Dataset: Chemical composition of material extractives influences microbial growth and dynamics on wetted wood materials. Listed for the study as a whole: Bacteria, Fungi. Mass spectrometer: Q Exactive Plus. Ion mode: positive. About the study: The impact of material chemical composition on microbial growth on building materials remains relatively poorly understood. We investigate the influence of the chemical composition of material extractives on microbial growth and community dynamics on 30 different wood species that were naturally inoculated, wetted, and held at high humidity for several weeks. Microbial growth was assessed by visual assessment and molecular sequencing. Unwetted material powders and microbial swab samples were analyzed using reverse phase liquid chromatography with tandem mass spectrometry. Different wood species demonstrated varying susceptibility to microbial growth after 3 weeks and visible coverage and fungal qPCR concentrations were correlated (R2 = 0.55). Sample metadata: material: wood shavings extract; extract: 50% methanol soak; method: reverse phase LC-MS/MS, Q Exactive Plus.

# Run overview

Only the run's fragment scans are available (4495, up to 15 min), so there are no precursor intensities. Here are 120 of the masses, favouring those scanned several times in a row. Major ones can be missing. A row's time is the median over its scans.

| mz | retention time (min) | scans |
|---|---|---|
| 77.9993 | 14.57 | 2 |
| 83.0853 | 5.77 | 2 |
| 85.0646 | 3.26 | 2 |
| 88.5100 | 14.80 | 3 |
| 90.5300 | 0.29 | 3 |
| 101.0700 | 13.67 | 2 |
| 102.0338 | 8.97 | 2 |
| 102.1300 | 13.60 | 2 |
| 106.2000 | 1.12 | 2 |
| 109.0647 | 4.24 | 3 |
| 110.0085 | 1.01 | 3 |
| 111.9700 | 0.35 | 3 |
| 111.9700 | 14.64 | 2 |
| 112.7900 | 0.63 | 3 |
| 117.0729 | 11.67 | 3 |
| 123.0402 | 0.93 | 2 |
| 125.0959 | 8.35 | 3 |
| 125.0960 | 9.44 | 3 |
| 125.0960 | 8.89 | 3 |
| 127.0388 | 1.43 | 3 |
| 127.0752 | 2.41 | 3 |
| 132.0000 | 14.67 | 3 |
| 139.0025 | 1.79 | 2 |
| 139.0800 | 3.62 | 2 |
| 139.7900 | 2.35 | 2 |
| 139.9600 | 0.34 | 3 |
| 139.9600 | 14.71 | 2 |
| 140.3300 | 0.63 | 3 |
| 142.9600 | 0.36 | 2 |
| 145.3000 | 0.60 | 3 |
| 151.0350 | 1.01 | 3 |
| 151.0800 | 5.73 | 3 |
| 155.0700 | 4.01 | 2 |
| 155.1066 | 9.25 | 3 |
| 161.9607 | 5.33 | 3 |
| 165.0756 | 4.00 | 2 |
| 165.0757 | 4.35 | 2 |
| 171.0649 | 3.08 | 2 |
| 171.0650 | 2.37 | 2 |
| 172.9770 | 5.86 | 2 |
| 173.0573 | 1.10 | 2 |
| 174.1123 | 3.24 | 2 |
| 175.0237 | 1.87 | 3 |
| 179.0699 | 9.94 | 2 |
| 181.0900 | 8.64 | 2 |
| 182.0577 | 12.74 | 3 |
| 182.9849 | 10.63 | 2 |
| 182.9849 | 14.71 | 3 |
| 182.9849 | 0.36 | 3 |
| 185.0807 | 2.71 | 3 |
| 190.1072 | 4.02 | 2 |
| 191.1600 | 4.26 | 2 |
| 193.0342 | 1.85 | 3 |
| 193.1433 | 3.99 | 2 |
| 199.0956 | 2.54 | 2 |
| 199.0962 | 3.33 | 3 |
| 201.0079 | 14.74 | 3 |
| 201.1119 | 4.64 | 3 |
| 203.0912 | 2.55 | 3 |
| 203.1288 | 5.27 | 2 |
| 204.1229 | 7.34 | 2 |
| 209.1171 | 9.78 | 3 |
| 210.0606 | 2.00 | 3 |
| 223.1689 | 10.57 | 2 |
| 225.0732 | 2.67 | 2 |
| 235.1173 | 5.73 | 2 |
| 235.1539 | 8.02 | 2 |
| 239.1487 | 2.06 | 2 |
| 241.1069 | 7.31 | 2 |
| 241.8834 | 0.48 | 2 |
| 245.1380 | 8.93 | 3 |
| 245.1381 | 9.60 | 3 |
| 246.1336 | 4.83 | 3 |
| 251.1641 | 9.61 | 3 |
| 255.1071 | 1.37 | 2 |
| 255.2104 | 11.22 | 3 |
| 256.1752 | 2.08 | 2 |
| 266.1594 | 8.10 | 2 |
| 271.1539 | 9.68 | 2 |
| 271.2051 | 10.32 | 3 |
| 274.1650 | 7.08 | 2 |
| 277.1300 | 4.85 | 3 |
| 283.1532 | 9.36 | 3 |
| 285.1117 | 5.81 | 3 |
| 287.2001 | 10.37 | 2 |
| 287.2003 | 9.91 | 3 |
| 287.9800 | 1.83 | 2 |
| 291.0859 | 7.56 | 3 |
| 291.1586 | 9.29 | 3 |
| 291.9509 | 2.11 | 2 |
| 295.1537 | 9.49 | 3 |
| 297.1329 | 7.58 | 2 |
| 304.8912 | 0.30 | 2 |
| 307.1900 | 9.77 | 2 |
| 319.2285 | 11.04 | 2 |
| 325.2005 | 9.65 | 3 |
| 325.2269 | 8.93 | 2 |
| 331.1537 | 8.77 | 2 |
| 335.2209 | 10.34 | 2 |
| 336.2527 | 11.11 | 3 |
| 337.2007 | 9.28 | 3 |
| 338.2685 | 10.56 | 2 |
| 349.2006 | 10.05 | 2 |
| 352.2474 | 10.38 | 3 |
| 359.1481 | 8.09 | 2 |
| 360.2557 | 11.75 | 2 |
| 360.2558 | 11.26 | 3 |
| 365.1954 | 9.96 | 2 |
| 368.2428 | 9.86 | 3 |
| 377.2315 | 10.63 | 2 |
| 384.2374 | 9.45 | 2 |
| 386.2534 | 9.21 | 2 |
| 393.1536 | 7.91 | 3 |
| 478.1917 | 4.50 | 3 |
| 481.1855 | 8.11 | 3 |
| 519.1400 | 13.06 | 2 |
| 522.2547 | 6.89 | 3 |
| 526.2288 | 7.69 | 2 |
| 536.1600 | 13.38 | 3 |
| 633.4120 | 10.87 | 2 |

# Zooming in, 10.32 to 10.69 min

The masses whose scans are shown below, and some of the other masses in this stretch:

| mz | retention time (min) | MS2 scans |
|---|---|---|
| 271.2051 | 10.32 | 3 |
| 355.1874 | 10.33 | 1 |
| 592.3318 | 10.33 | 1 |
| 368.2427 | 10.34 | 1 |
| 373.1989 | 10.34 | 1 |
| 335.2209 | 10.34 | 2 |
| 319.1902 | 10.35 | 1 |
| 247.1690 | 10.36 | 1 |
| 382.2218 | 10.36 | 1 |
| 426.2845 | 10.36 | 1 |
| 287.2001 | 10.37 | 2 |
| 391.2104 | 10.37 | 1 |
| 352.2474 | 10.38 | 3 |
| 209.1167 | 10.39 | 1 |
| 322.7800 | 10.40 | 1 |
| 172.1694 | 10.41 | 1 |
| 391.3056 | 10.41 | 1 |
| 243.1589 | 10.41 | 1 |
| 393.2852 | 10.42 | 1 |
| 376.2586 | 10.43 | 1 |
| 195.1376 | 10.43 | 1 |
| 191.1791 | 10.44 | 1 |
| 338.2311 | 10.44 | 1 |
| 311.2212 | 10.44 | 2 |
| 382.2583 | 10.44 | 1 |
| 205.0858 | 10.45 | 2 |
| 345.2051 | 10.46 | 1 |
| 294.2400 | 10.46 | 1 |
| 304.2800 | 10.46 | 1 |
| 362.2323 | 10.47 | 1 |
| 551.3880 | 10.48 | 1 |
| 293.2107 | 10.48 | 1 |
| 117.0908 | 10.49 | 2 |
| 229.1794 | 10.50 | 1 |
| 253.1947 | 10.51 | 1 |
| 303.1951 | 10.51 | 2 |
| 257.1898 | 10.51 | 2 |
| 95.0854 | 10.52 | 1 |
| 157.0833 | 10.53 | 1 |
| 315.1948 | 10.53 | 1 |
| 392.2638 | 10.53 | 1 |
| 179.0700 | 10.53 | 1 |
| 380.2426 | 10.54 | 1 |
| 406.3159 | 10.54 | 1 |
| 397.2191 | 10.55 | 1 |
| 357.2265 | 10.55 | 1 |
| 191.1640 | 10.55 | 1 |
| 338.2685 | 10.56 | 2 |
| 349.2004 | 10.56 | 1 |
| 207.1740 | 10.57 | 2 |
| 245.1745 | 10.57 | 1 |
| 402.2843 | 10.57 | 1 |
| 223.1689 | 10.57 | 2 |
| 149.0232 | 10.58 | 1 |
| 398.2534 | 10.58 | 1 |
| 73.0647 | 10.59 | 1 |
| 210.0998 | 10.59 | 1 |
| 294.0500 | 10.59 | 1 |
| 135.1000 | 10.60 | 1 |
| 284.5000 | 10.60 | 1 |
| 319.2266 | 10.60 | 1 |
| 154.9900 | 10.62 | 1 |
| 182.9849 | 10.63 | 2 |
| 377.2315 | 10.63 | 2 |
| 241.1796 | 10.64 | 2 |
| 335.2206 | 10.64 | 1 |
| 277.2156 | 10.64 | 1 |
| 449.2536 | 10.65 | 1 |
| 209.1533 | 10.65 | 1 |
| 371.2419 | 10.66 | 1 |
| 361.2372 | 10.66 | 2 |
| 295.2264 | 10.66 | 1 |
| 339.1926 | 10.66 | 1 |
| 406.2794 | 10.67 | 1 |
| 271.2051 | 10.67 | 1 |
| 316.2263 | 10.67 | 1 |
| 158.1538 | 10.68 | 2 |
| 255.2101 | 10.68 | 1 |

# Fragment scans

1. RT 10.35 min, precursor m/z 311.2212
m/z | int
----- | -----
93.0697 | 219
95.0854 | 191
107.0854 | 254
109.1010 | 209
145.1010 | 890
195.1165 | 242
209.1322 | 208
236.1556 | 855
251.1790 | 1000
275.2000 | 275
Ion formula C18H31O4+; adduct and structure open.
Peak formulas, by exact mass:
275.2000 C18H27O2+ (loss of 2 H2O)
209.1322 C16H17+
195.1165 C15H15+
145.1010 C11H13+
109.1010 C8H13+
107.0854 C8H11+
95.0854 C7H11+
93.0697 C7H9+

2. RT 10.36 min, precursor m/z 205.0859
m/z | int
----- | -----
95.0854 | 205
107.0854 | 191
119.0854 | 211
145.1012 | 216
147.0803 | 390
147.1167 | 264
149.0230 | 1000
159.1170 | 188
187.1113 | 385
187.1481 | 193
Best ion formula, uncertain: C12H13O3+.
Peak formulas, by exact mass:
149.0230 C8H5O3+ (loss of C4H8)
147.0803 C10H11O+ (loss of C2H2O2)
119.0854 C9H11+ (loss of C3H2O3)
107.0854 C8H11+ (loss of C4H2O3)

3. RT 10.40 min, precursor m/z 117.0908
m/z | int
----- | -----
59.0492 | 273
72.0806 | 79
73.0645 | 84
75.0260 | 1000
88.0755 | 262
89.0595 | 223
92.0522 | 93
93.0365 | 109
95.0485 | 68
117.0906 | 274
Best ion formula, uncertain: C6H13O2+. Some main peaks are unassigned, so the spectrum may be mixed.

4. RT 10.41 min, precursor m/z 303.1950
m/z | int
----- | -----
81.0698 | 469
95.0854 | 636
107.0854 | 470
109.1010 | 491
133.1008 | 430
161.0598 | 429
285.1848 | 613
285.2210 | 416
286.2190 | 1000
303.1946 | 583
Ion formula C19H27O3+; adduct and structure open.
Peak formulas, by exact mass:
303.1946 C19H27O3+ (precursor)
285.1848 C19H25O2+ (loss of H2O)
161.0598 C10H9O2+ (loss of C9H18O)
133.1008 C10H13+ (loss of C9H14O3)
109.1010 C8H13+ (loss of C11H14O3)
107.0854 C8H11+ (loss of C11H16O3)
95.0854 C7H11+
81.0698 C6H9+

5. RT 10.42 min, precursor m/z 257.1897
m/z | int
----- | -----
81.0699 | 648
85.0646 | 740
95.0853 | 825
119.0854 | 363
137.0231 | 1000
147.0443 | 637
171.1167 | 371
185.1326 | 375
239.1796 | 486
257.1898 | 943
Best ion formula, uncertain: C18H25O+.
Peak formulas, by exact mass:
257.1898 C18H25O+ (precursor)
239.1796 C18H23+ (loss of H2O)
185.1326 C14H17+ (loss of C4H8O)
171.1167 C13H15+ (loss of C5H10O)
119.0854 C9H11+ (loss of C9H14O)
95.0853 C7H11+ (loss of C11H14O)
85.0646 C5H9O+ (loss of C13H16)
81.0699 C6H9+ (loss of C12H16O)

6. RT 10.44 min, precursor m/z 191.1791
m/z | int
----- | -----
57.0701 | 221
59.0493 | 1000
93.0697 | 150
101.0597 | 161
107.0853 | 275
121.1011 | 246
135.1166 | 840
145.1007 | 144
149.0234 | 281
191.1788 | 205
Ion formula C14H23+; adduct and structure open. Possibly formed in the source.

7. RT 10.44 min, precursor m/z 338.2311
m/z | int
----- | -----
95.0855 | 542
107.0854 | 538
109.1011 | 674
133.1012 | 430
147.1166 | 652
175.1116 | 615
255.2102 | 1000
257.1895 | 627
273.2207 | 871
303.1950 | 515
Best ion formula, uncertain: C19H32NO4+.
Peak formulas, by exact mass:
303.1950 C19H27O3+ (loss of H2O + NH3)
257.1895 C18H25O+
175.1116 C12H15O+ (loss of C7H17NO3)
147.1166 C11H15+ (loss of C8H17NO4)
133.1012 C10H13+
109.1011 C8H13+
107.0854 C8H11+
95.0855 C7H11+

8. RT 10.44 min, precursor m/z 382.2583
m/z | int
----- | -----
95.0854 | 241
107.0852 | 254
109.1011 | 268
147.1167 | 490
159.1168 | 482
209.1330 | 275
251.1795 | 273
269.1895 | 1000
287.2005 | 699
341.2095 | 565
Best ion formula, uncertain: C21H36NO5+.
Peak formulas, by exact mass:
287.2005 C19H27O2+
269.1895 C19H25O+
251.1795 C19H23+
209.1330 C16H17+
159.1168 C12H15+
147.1167 C11H15+
109.1011 C8H13+
107.0852 C8H11+
95.0854 C7H11+
Candidates for C21H32O5 [M+NH4]+, with the chance of each:
0.15 CC(=O)OC1CC2C3CCC(=O)C3(C)CCC2C2(C)CCC(O)CC12O
0.08 COC(=O)C1(C)CCC=C2C1CCC(C)C2(C)CCC1C(=O)OCC1O
0.06 CC(=O)OC1C(O)CCC2(C)C3CCC4(C)C(O)CCC4C3CC(=O)C12
0.71 not listed

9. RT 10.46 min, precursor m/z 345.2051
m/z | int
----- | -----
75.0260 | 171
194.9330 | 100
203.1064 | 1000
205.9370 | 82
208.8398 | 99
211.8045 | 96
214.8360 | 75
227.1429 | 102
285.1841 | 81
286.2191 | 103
Likely formula C21H28O4 ([M+H]+, ion C21H29O4+). Likely class: Prenol lipids.
Peak formulas, by exact mass:
285.1841 C19H25O2+ (loss of C2H4O2)
227.1429 C16H19O+ (loss of C5H10O3)
203.1064 C13H15O2+ (loss of C8H14O2)
Candidates for C21H28O4 [M+H]+, with the chance of each:
0.44 Methyl 15-hydroxy-7-oxodehydroabietate, COC(=O)C1(C)CCCC2(C)c3ccc(C(C)(C)O)cc3C(=O)CC12
0.10 COC(=O)C1(C)CCCC2(C)c3cc(OC)c(C(C)=O)cc3CCC12
0.05 COC(=O)C1(C)CCCC2(C)c3cc(O)c(C(C)C)cc3C(=O)CC12
0.41 not listed

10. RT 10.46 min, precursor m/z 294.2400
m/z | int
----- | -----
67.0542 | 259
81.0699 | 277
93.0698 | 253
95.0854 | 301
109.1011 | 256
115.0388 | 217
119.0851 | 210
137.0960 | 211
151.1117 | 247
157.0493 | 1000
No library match. No confident formula. Low-mass fragments fit 93.0698 C7H9+, 81.0699 C6H9+, 67.0542 C5H7+.

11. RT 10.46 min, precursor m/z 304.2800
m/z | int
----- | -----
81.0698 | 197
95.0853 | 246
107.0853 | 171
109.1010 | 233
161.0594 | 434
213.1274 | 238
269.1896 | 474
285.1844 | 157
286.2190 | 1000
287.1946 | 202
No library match. No confident formula. Low-mass fragments fit 95.0853 C7H11+, 81.0698 C6H9+.

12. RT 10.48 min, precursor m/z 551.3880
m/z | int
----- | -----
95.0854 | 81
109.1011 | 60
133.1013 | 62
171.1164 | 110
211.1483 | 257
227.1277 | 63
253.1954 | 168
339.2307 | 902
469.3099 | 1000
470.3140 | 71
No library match. No confident formula. Low-mass fragments fit 171.1164 C13H15+, 133.1013 C10H13+, 109.1011 C8H13+, 95.0854 C7H11+.

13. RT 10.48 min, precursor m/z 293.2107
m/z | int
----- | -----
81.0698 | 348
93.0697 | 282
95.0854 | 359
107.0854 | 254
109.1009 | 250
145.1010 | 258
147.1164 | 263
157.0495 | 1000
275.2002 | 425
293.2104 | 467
Ion formula C18H29O3+; adduct and structure open.
Peak formulas, by exact mass:
293.2104 C18H29O3+ (precursor)
275.2002 C18H27O2+ (loss of H2O)
147.1164 C11H15+ (loss of C7H14O3)
145.1010 C11H13+ (loss of C7H16O3)
109.1009 C8H13+ (loss of C10H16O3)
107.0854 C8H11+ (loss of C10H18O3)
95.0854 C7H11+ (loss of C11H18O3)
93.0697 C7H9+
81.0698 C6H9+

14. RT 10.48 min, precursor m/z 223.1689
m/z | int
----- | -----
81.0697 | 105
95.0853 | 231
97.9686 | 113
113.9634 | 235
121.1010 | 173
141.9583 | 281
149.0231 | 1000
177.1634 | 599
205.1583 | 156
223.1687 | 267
Ion formula C14H23O2+; adduct and structure open. This scan alone may not settle the call.

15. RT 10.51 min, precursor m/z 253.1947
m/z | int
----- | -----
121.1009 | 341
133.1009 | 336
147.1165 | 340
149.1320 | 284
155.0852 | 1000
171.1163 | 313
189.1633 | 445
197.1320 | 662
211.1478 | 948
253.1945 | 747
Best ion formula, uncertain: C19H25+.
Peak formulas, by exact mass:
253.1945 C19H25+ (precursor)
211.1478 C16H19+ (loss of C3H6)
197.1320 C15H17+ (loss of C4H8)
189.1633 C14H21+ (loss of C5H4)
171.1163 C13H15+ (loss of C6H10)
155.0852 C12H11+ (loss of C7H14)
149.1320 C11H17+ (loss of C8H8)
147.1165 C11H15+ (loss of C8H10)
133.1009 C10H13+ (loss of C9H12)
121.1009 C9H13+ (loss of C10H12)

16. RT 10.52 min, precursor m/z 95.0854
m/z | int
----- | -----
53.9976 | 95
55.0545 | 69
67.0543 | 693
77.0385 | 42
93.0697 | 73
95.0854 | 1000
Ion formula C7H11+; adduct and structure open.
Peak formulas, by exact mass:
95.0854 C7H11+ (precursor)
67.0543 C5H7+ (loss of C2H4)
55.0545 C4H7+ (loss of C3H4)

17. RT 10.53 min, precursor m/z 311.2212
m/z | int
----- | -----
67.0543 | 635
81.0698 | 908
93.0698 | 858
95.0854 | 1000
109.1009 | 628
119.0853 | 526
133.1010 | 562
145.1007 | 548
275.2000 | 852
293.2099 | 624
Ion formula C18H31O4+; adduct and structure open.
Peak formulas, by exact mass:
293.2099 C18H29O3+ (loss of H2O)
275.2000 C18H27O2+ (loss of 2 H2O)
145.1007 C11H13+
133.1010 C10H13+ (loss of C8H18O4)
119.0853 C9H11+ (loss of C9H20O4)
109.1009 C8H13+
95.0854 C7H11+
93.0698 C7H9+
81.0698 C6H9+
67.0543 C5H7+

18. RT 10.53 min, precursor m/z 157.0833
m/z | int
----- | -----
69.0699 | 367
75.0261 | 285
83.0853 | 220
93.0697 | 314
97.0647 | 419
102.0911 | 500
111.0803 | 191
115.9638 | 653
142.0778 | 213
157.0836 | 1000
Best ion formula, uncertain: C6H14NaO3+. The call may need more than this one scan.

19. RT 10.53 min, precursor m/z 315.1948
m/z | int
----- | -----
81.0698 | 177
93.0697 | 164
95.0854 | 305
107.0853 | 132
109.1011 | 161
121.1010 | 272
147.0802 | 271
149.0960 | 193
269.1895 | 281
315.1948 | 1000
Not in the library, but it fragments like 7-ethenyl-1,4a,7-trimethyl-6-oxo-2,3,4,8,8a,9,10,10a-octahydrophenanthrene-1-carboxylic acid (C=CC1(C)CC2CCC3C(C)(C(=O)O)CCCC3(C)C2=CC1=O) offset by -2.0157 = -H2. Likely C20H26O3, observed as [M+H]+. The formula is firmer than the structure.
Peak formulas, by exact mass:
315.1948 C20H27O3+ (precursor)
269.1895 C19H25O+ (loss of CH2O2)
149.0960 C10H13O+ (loss of C10H14O2)
147.0802 C10H11O+ (loss of C10H16O2)
121.1010 C9H13+ (loss of C11H14O3)
109.1011 C8H13+
107.0853 C8H11+
95.0854 C7H11+
93.0697 C7H9+
81.0698 C6H9+

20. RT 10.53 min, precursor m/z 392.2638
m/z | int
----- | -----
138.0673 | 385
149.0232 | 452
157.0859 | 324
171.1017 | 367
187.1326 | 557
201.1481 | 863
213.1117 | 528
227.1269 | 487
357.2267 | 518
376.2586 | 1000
Ion formula C19H38NO7+; adduct and structure open. Likely class: Glycerolipids.
Peak formulas, by exact mass:
357.2267 C19H33O6+ (loss of H2O + NH3)
213.1117 C11H17O4+
201.1481 C11H21O3+ (loss of C8H17NO4)
187.1326 C10H19O3+
171.1017 C9H15O3+
157.0859 C8H13O3+
149.0232 C8H5O3+
138.0673 C8H10O2+•

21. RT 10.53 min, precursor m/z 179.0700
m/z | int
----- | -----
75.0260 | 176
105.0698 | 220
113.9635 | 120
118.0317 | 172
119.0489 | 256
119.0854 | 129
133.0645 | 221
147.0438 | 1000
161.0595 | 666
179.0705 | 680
[M+H]+ of C10H10O3. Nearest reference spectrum Coniferyl aldehyde, COc1cc(C=CC=O)ccc1O; the fit is partial, so an isomer is as likely.
Peak formulas, by exact mass:
179.0705 C10H11O3+ (precursor)
161.0595 C10H9O2+ (loss of H2O)
147.0438 C9H7O2+ (loss of CH4O)
133.0645 C9H9O+ (loss of CH2O2)
119.0489 C8H7O+ (loss of C2H4O2)
105.0698 C8H9+ (loss of C2H2O3)

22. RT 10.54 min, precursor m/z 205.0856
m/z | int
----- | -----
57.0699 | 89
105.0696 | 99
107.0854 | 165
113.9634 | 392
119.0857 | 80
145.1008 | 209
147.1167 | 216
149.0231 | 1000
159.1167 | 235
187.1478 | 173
Best ion formula, uncertain: C12H13O3+.
Peak formulas, by exact mass:
149.0231 C8H5O3+ (loss of C4H8)
119.0857 C9H11+ (loss of C3H2O3)
107.0854 C8H11+ (loss of C4H2O3)
105.0696 C8H9+ (loss of C4H4O3)
57.0699 C4H9+ (loss of C8H4O3)

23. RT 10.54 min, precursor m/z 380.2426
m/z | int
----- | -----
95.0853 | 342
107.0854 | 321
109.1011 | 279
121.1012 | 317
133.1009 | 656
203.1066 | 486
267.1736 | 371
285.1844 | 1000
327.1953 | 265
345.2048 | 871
Likely formula C21H30O5 ([M+NH4]+, ion C21H34NO5+).
Peak formulas, by exact mass:
345.2048 C21H29O4+ (loss of H2O + NH3)
327.1953 C21H27O3+ (loss of 2 H2O + NH3)
285.1844 C19H25O2+
267.1736 C19H23O+
203.1066 C13H15O2+ (loss of C8H19NO3)
133.1009 C10H13+
121.1012 C9H13+
109.1011 C8H13+
107.0854 C8H11+
95.0853 C7H11+
Candidates for C21H30O5 [M+NH4]+, with the chance of each:
0.07 C=C1C(=O)OC23CCC4C(C)(C(=O)OC)CCCC4(C)C2CCC1(O)C3
0.06 COC(=O)C1(C)CCCC2(C)C3=C(C(O)CC12)C(C)C(=CC(=O)O)CC3
0.87 not listed

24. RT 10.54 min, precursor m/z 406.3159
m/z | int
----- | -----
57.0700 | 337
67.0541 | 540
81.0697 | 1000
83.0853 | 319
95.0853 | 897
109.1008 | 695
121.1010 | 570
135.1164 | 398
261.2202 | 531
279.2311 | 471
Likely formula C21H40O6 ([M+NH4]+, ion C21H44NO6+).
Peak formulas, by exact mass:
279.2311 C18H31O2+
261.2202 C18H29O+
135.1164 C10H15+
121.1010 C9H13+
109.1008 C8H13+
95.0853 C7H11+
83.0853 C6H11+
81.0697 C6H9+
67.0541 C5H7+
57.0700 C4H9+

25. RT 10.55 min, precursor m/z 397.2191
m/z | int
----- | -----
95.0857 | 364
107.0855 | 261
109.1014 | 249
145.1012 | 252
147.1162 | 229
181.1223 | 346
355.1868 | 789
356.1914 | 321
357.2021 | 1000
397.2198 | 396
Ion formula C19H34NaO7+; adduct and structure open. Likely class: Glycerolipids. Another ion of the same compound would help confirm this.
Peak formulas, by exact mass:
397.2198 C19H34NaO7+ (precursor)
181.1223 C11H17O2+
147.1162 C11H15+
145.1012 C11H13+
109.1014 C8H13+
107.0855 C8H11+
95.0857 C7H11+

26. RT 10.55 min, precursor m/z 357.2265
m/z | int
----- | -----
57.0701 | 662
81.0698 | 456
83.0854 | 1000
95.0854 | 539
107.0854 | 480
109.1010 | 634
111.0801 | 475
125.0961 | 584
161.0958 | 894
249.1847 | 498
Best ion formula, uncertain: C19H33O6+. The call may need more than this one scan.
Peak formulas, by exact mass:
249.1847 C16H25O2+ (loss of C3H8O4)
161.0958 C11H13O+
125.0961 C8H13O+
111.0801 C7H11O+
109.1010 C8H13+
107.0854 C8H11+
95.0854 C7H11+
83.0854 C6H11+
81.0698 C6H9+
57.0701 C4H9+

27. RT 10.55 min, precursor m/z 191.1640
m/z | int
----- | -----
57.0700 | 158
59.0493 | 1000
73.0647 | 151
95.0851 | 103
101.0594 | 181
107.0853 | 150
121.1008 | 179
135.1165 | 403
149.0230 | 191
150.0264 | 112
Likely formula C10H22O3 ([M+H]+, ion C10H23O3+).
Peak formulas, by exact mass:
121.1008 C9H13+
107.0853 C8H11+
101.0594 C5H9O2+
95.0851 C7H11+
73.0647 C4H9O+ (loss of C6H14O2)
59.0493 C3H7O+ (loss of C7H16O2)
57.0700 C4H9+ (loss of C6H14O3)
Candidates for C10H22O3 [M+H]+, with the chance of each:
0.17 1-(1-butoxypropan-2-yloxy)propan-2-ol, CCCCOCC(C)OCC(C)O
0.03 3-(3-butoxypropoxy)propan-1-ol, CCCCOCCCOCCCO (in silico)
0.80 not listed

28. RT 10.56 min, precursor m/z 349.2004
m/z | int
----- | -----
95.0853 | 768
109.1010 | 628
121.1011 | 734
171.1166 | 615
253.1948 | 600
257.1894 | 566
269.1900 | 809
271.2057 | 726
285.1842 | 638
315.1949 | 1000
Ion formula C20H29O5+; adduct and structure open.
Peak formulas, by exact mass:
285.1842 C19H25O2+ (loss of CH2O2 + H2O)
271.2057 C19H27O+ (loss of CH2O4)
269.1900 C19H25O+ (loss of CH4O4)
257.1894 C18H25O+ (loss of C2H4O4)
253.1948 C19H25+ (loss of CH4O5)
171.1166 C13H15+ (loss of C7H14O5)
121.1011 C9H13+
109.1010 C8H13+
95.0853 C7H11+

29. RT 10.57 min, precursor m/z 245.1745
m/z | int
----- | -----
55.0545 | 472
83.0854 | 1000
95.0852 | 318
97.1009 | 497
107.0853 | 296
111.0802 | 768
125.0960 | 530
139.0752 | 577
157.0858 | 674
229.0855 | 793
Likely formula C13H24O4 ([M+H]+, ion C13H25O4+).
Peak formulas, by exact mass:
157.0858 C8H13O3+ (loss of C5H12O)
125.0960 C8H13O+ (loss of C5H12O3)
111.0802 C7H11O+ (loss of C6H14O3)
107.0853 C8H11+
97.1009 C7H13+ (loss of C6H12O4)
95.0852 C7H11+ (loss of C6H14O4)
83.0854 C6H11+ (loss of C7H14O4)
55.0545 C4H7+ (loss of C9H18O4)

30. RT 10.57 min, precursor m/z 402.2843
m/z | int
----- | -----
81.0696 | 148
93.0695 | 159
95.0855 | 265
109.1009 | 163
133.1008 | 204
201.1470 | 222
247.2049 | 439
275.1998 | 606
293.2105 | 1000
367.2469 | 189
Likely formula C21H36O6 ([M+NH4]+, ion C21H40NO6+).
Peak formulas, by exact mass:
367.2469 C21H35O5+ (loss of H2O + NH3)
293.2105 C18H29O3+
275.1998 C18H27O2+
133.1008 C10H13+
109.1009 C8H13+
95.0855 C7H11+
93.0695 C7H9+
81.0696 C6H9+

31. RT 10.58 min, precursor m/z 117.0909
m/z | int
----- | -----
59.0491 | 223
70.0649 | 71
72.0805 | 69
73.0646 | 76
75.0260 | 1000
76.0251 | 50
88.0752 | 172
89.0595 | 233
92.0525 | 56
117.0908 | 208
Ion formula C6H13O2+; adduct and structure open. Another ion of the same compound would help confirm this. Some main peaks are unassigned, so the spectrum may be mixed.

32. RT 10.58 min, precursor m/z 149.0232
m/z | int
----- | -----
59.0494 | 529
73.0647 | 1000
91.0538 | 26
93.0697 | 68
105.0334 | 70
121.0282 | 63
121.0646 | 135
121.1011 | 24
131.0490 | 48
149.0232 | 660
Ion formula C8H5O3+; adduct and structure open. Possibly formed in the source. Some main peaks are unassigned, so the spectrum may be mixed.

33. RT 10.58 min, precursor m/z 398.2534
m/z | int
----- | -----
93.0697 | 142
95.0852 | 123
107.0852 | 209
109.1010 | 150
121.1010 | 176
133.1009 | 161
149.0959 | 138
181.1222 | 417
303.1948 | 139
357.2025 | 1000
Ion formula C21H36NO6+; adduct and structure open. Another ion of the same compound would help confirm this.
Peak formulas, by exact mass:
303.1948 C19H27O3+
181.1222 C11H17O2+
149.0959 C10H13O+
133.1009 C10H13+
121.1010 C9H13+
109.1010 C8H13+
107.0852 C8H11+
95.0852 C7H11+
93.0697 C7H9+

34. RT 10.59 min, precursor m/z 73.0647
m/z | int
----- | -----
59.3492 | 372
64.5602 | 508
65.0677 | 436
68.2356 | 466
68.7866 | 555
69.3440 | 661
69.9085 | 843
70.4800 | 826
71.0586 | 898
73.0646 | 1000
Likely formula C4H8O ([M+H]+, ion C4H9O+).

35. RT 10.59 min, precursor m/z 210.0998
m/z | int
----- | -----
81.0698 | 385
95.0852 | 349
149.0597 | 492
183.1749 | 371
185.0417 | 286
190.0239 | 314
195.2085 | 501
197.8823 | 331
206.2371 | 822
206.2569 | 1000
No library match. No confident formula. Low-mass fragments fit 81.0698 C6H9+.

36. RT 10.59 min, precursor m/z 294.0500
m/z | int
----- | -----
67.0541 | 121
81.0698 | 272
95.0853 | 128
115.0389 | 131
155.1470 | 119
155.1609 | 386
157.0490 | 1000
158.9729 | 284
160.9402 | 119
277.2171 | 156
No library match. No confident formula. Low-mass fragments fit 115.0389 C5H7O3+, 81.0698 C6H9+, 67.0541 C5H7+.

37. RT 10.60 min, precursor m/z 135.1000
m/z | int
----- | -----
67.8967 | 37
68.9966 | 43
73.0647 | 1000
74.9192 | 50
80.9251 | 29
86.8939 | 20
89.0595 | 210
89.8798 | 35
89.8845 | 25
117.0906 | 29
Likely formula C6H14O3 ([M+H]+, ion C6H15O3+). Likely class: Organooxygen compounds.
Peak formulas, by exact mass:
89.0595 C4H9O2+ (loss of C2H6O)
73.0647 C4H9O+ (loss of C2H6O2)
Candidates for C6H14O3 [M+H]+, with the chance of each:
0.21 2-(2-Ethoxyethoxy)ethanol, CCOCCOCCO
0.79 not listed

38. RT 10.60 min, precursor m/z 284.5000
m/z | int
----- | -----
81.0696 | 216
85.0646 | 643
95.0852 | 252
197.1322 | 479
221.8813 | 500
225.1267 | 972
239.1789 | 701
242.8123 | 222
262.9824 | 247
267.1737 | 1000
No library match. No confident formula. Low-mass fragments fit 81.0696 C6H9+.

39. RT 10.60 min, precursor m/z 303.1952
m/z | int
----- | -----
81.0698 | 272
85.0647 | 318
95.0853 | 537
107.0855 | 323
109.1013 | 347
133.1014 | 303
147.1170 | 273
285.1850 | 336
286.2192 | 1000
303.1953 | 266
Ion formula C19H27O3+; adduct and structure open.
Peak formulas, by exact mass:
303.1953 C19H27O3+ (precursor)
285.1850 C19H25O2+ (loss of H2O)
147.1170 C11H15+ (loss of C8H12O3)
133.1014 C10H13+ (loss of C9H14O3)
109.1013 C8H13+ (loss of C11H14O3)
107.0855 C8H11+ (loss of C11H16O3)
95.0853 C7H11+
85.0647 C5H9O+
81.0698 C6H9+

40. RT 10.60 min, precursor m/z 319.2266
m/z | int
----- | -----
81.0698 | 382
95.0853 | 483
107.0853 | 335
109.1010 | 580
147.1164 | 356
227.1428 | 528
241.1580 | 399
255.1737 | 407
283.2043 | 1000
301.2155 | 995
Ion formula C20H31O3+; adduct and structure open.
Peak formulas, by exact mass:
301.2155 C20H29O2+ (loss of H2O)
283.2043 C20H27O+ (loss of 2 H2O)
255.1737 C18H23O+
241.1580 C17H21O+
147.1164 C11H15+ (loss of C9H16O3)
109.1010 C8H13+
107.0853 C8H11+
95.0853 C7H11+
81.0698 C6H9+

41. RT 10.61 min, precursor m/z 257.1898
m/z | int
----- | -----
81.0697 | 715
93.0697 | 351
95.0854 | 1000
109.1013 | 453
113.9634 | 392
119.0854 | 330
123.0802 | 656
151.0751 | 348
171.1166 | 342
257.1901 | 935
Ion formula C18H25O+; adduct and structure open.
Peak formulas, by exact mass:
257.1901 C18H25O+ (precursor)
171.1166 C13H15+ (loss of C5H10O)
123.0802 C8H11O+ (loss of C10H14)
119.0854 C9H11+ (loss of C9H14O)
109.1013 C8H13+ (loss of C10H12O)
95.0854 C7H11+ (loss of C11H14O)
93.0697 C7H9+ (loss of C11H16O)
81.0697 C6H9+ (loss of C12H16O)

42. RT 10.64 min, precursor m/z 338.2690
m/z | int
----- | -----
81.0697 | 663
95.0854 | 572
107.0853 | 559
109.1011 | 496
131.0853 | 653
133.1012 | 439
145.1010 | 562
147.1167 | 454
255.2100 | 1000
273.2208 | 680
Likely formula C20H32O3 ([M+NH4]+, ion C20H36NO3+).
Peak formulas, by exact mass:
273.2208 C19H29O+
255.2100 C19H27+
147.1167 C11H15+ (loss of C9H21NO3)
145.1010 C11H13+
133.1012 C10H13+
131.0853 C10H11+
109.1011 C8H13+
107.0853 C8H11+
95.0854 C7H11+
81.0697 C6H9+

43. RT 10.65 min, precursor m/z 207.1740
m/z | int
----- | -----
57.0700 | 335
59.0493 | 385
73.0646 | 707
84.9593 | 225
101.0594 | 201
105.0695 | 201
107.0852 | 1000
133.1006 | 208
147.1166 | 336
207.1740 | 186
Ion formula C14H23O+; adduct and structure open.
Peak formulas, by exact mass:
207.1740 C14H23O+ (precursor)
147.1166 C11H15+ (loss of C3H8O)
133.1006 C10H13+ (loss of C4H10O)
107.0852 C8H11+ (loss of C6H12O)
105.0695 C8H9+ (loss of C6H14O)
73.0646 C4H9O+ (loss of C10H14)
59.0493 C3H7O+ (loss of C11H16)
57.0700 C4H9+ (loss of C10H14O)

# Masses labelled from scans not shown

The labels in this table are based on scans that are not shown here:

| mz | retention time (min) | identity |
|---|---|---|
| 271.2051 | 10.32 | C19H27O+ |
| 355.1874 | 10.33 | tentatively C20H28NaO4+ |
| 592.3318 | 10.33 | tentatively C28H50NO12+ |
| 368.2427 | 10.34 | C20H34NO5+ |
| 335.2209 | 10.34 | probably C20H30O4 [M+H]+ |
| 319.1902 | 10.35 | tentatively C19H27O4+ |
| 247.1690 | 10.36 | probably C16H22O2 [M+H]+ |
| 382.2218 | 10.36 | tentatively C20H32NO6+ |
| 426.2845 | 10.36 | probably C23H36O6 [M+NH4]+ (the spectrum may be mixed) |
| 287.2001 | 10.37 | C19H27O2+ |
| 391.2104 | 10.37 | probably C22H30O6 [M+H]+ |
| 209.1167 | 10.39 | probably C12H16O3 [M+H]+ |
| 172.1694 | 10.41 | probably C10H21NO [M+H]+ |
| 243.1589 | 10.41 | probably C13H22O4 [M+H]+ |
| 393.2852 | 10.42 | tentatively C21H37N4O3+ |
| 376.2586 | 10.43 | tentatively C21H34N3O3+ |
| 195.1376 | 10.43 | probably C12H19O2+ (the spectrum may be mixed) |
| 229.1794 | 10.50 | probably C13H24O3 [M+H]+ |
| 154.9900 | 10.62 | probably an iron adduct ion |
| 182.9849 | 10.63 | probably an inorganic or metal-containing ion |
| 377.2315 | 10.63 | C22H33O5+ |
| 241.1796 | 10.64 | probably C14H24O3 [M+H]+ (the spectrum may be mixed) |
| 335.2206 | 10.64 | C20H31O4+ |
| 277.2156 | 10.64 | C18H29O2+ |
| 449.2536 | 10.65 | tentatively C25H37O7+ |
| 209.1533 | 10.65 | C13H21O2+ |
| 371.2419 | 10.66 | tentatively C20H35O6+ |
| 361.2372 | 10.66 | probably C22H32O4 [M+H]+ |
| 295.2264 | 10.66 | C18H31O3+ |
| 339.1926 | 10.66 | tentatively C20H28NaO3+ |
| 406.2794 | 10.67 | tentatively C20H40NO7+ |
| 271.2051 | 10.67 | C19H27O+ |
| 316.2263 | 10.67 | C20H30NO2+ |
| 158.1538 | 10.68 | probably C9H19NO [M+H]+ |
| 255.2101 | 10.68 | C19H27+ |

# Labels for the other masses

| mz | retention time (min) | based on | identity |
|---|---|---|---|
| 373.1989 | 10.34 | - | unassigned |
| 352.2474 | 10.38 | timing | probably [M+NH4]+ of the molecule that gives 335.2209 (C20H30O4) |
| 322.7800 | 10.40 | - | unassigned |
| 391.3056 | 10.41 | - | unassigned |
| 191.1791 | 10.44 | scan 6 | probably C14H23+ |
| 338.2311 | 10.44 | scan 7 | tentatively C19H32NO4+ |
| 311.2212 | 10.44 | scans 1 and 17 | C18H31O4+ |
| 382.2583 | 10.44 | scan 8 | tentatively C21H36NO5+ |
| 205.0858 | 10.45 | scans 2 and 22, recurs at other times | tentatively C12H13O3+ (perhaps background, or a peak's tail) |
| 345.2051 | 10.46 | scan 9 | probably C21H28O4 [M+H]+ |
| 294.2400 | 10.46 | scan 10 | unassigned |
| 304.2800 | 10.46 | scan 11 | unassigned |
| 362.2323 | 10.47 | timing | probably [M+NH4]+ of the molecule that gives 345.2051 (C21H28O4) |
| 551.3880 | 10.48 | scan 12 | unassigned |
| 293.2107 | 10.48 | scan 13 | C18H29O3+ |
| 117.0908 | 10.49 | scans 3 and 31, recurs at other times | tentatively C6H13O2+ (the spectrum may be mixed) (perhaps background, or a peak's tail) |
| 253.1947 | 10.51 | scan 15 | tentatively C19H25+ |
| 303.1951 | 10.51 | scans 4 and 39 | C19H27O3+ |
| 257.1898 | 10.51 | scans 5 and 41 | tentatively C18H25O+ |
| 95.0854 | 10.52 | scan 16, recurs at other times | C7H11+ (perhaps background, or a peak's tail) |
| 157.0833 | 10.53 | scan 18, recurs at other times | tentatively C6H14NaO3+ (perhaps background, or a peak's tail) |
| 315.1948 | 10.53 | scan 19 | probably C20H26O3 [M+H]+ |
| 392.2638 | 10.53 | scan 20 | C19H38NO7+ |
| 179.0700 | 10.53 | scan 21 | tentatively Coniferyl aldehyde or an isomer, C10H10O3 [M+H]+ |
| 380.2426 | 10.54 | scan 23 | probably C21H30O5 [M+NH4]+ |
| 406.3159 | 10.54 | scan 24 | probably C21H40O6 [M+NH4]+ |
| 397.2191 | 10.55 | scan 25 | probably C19H34NaO7+ |
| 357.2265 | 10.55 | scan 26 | tentatively C19H33O6+ |
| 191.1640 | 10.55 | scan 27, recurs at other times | probably C10H22O3 [M+H]+ (perhaps background, or a peak's tail) |
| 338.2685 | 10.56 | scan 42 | probably C20H32O3 [M+NH4]+ |
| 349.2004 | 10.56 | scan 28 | C20H29O5+ |
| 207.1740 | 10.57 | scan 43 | C14H23O+ |
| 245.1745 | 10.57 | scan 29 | probably C13H24O4 [M+H]+ |
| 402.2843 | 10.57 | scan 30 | probably C21H36O6 [M+NH4]+ |
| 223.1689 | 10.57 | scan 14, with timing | probably [M+H-H2O]+ of the molecule that gives 241.1796 (C14H24O3) |
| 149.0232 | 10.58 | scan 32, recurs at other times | probably C8H5O3+ (the spectrum may be mixed) (perhaps background, or a peak's tail) |
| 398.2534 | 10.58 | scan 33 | probably C21H36NO6+ |
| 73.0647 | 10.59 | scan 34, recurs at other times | probably C4H8O [M+H]+ (perhaps background, or a peak's tail) |
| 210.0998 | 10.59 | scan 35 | unassigned |
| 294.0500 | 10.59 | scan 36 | unassigned |
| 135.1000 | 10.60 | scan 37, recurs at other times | probably C6H14O3 [M+H]+ (perhaps background, or a peak's tail) |
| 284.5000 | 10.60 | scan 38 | unassigned |
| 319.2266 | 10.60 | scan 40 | C20H31O3+ |

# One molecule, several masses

- At 10.34 min, 2 masses probably come from one molecule, C20H30O4: 335.2209 [M+H]+ and 352.2474 [M+NH4]+.
- At 10.46 min, 2 masses probably come from one molecule, C21H28O4: 345.2051 [M+H]+ and 362.2323 [M+NH4]+.
- At 10.64 min, 2 masses probably come from one molecule, C14H24O3: 241.1796 [M+H]+ and 223.1689 [M+H-H2O]+.